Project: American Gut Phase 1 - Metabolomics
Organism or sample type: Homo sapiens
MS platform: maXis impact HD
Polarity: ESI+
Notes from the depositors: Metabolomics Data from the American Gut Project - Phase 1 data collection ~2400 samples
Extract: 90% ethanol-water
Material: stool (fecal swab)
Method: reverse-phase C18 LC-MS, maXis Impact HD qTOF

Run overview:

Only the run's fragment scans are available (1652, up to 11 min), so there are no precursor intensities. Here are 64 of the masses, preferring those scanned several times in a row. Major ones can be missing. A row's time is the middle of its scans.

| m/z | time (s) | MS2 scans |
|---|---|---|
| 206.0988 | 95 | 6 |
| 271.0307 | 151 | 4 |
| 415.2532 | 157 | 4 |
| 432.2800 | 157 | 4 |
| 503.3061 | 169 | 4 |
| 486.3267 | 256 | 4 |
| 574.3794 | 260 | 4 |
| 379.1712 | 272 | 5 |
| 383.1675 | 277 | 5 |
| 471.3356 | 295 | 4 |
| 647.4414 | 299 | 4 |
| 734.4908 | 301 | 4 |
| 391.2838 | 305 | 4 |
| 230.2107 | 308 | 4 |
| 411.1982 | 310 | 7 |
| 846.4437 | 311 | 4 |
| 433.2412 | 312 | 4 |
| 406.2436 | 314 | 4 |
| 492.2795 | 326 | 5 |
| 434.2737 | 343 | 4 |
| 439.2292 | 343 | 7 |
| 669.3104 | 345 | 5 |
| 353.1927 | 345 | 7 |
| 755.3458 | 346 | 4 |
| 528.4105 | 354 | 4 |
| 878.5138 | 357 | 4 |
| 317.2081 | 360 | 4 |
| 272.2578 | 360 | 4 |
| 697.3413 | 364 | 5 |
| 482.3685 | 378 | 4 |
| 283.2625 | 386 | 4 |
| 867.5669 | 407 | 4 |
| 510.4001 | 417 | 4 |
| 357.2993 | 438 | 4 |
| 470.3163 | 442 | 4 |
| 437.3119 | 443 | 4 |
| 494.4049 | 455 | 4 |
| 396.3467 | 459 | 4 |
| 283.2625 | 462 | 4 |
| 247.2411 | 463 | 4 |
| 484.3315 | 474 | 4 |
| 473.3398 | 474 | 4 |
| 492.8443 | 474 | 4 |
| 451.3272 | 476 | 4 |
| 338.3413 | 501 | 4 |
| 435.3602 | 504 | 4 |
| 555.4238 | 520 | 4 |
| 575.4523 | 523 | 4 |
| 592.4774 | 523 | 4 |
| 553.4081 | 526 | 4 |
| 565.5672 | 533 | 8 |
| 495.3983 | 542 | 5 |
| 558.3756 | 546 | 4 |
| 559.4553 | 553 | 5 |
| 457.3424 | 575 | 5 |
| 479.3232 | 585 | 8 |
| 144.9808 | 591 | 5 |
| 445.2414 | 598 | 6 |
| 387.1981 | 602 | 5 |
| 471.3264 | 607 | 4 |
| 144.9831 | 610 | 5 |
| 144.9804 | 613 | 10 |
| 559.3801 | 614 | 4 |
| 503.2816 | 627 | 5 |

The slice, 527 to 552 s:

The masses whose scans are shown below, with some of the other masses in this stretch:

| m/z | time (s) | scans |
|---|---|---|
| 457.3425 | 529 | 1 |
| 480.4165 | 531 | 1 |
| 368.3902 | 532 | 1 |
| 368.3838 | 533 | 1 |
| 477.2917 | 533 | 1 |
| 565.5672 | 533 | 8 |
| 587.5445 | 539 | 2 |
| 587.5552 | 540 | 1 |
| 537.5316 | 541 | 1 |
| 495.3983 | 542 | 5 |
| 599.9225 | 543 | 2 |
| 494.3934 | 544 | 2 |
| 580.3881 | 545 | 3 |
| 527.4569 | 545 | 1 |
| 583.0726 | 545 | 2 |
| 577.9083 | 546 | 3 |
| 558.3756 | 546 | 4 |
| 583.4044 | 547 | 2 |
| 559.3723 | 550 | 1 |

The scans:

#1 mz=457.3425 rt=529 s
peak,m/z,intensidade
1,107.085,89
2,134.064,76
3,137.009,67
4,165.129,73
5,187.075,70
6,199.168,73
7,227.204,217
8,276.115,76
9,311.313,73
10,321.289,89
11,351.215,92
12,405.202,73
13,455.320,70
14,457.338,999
Best ion formula, uncertain: C24H51NaO4P+. This scan alone may not settle the call.

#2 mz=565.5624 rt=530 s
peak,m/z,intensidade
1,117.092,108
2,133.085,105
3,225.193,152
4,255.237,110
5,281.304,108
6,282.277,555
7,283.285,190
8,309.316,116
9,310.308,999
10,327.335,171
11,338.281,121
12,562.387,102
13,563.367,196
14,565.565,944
C36H73N2O2+; most likely C36H72N2O2 as [M+H]+. No structure assigned. This scan alone may not settle the call.
Peak formulas, by exact mass:
  m/z 282.277 C18H36NO+
  m/z 310.308 C20H40NO+
  m/z 327.335 C20H43N2O+
  m/z 565.565 C36H73N2O2+ precursor
Possible structures for C36H72N2O2 [M+H]+ (probability):
  N-[2-(hexadecanoylamino)ethyl]octadecanamide, CCCCCCCCCCCCCCCCCC(=O)NCCNC(=O)CCCCCCCCCCCCCCC 0.15
  N-[4-(hexadecanoylamino)butyl]hexadecanamide, CCCCCCCCCCCCCCCC(=O)NCCCCNC(=O)CCCCCCCCCCCCCCC 0.06
  none of these 0.79

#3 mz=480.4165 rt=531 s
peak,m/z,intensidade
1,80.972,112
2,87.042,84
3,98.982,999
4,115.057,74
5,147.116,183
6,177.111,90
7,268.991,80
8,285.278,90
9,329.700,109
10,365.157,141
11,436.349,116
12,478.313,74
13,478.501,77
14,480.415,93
C26H59NO4P+; most likely C26H55O4P as [M+NH4]+. No structure assigned. Class: Organic phosphoric acids and derivatives. This scan alone may not settle the call.
Peak formulas, by exact mass:
  m/z 98.982 H4O4P+
  m/z 147.116 C11H15+
  m/z 480.415 C26H59NO4P+ precursor
Possible structures for C26H55O4P [M+NH4]+ (probability):
  didodecyl ethyl phosphate, CCCCCCCCCCCCOP(=O)(OCC)OCCCCCCCCCCCC 0.26
  none of these 0.74

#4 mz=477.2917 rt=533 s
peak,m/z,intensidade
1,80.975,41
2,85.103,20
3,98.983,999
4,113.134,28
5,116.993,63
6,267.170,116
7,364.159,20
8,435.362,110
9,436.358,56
Tentative formulas, best first: C24H42N2NaO6+ 0.08. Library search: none.

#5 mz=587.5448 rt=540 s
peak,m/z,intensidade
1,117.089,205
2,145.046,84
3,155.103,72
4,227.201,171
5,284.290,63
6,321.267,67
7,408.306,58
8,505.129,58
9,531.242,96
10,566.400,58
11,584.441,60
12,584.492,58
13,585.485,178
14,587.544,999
Best ion formula, uncertain: C36H72N2NaO2+. This ion alone may not settle the call.

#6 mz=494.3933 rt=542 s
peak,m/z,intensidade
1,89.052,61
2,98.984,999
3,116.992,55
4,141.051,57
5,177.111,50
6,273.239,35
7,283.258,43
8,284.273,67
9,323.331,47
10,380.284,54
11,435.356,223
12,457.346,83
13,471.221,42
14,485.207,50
Best ion formula, uncertain: C26H57NO5P+. This scan alone may not settle the call.
Peak formulas, by exact mass:
  m/z 98.984 H4O4P+
  m/z 435.356 C24H52O4P+ (C2H5NO lost)

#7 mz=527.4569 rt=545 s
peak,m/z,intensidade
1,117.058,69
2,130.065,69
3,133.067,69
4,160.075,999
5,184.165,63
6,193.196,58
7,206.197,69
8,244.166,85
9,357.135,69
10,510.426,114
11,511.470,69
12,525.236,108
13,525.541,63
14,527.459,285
[M+H]+ of C34H58N2O2; a weak lead is N-lignoceroyl-5-hydroxytryptamide, CCCCCCCCCCCCCCCCCCCCCCCC(=O)NCCc1c[nH]c2ccc(O)cc12 or something close to it. Class: Indoles and derivatives.
Peak formulas, by exact mass:
  m/z 130.065 C9H8N+
  m/z 160.075 C10H10NO+
  m/z 510.426 C34H56NO2+ (NH3 lost)
  m/z 527.459 C34H59N2O2+ precursor

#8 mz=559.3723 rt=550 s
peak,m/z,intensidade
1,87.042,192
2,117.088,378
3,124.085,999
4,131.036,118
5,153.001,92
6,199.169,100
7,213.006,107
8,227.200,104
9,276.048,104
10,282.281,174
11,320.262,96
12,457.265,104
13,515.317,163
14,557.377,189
Small ions: 124.085 C6H10N3+. Formula: undetermined. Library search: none.

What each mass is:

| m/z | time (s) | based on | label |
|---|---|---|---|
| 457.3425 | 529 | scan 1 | tentatively C24H51NaO4P+ |
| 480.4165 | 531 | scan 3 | probably C26H55O4P [M+NH4]+ |
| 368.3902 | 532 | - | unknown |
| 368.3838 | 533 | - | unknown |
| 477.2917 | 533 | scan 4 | unknown |
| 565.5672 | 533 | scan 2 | probably C36H72N2O2 [M+H]+ |
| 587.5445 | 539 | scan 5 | tentatively C36H72N2NaO2+ |
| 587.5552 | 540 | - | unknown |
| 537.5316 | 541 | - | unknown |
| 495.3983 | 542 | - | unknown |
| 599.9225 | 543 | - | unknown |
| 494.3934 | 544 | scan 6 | tentatively C26H57NO5P+ |
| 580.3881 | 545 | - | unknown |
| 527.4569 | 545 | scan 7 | tentatively N-lignoceroyl-5-hydroxytryptamide or an isomer, C34H58N2O2 [M+H]+ |
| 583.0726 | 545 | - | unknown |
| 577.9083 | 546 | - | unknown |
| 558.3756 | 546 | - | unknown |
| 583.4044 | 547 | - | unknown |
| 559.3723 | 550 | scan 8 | unknown |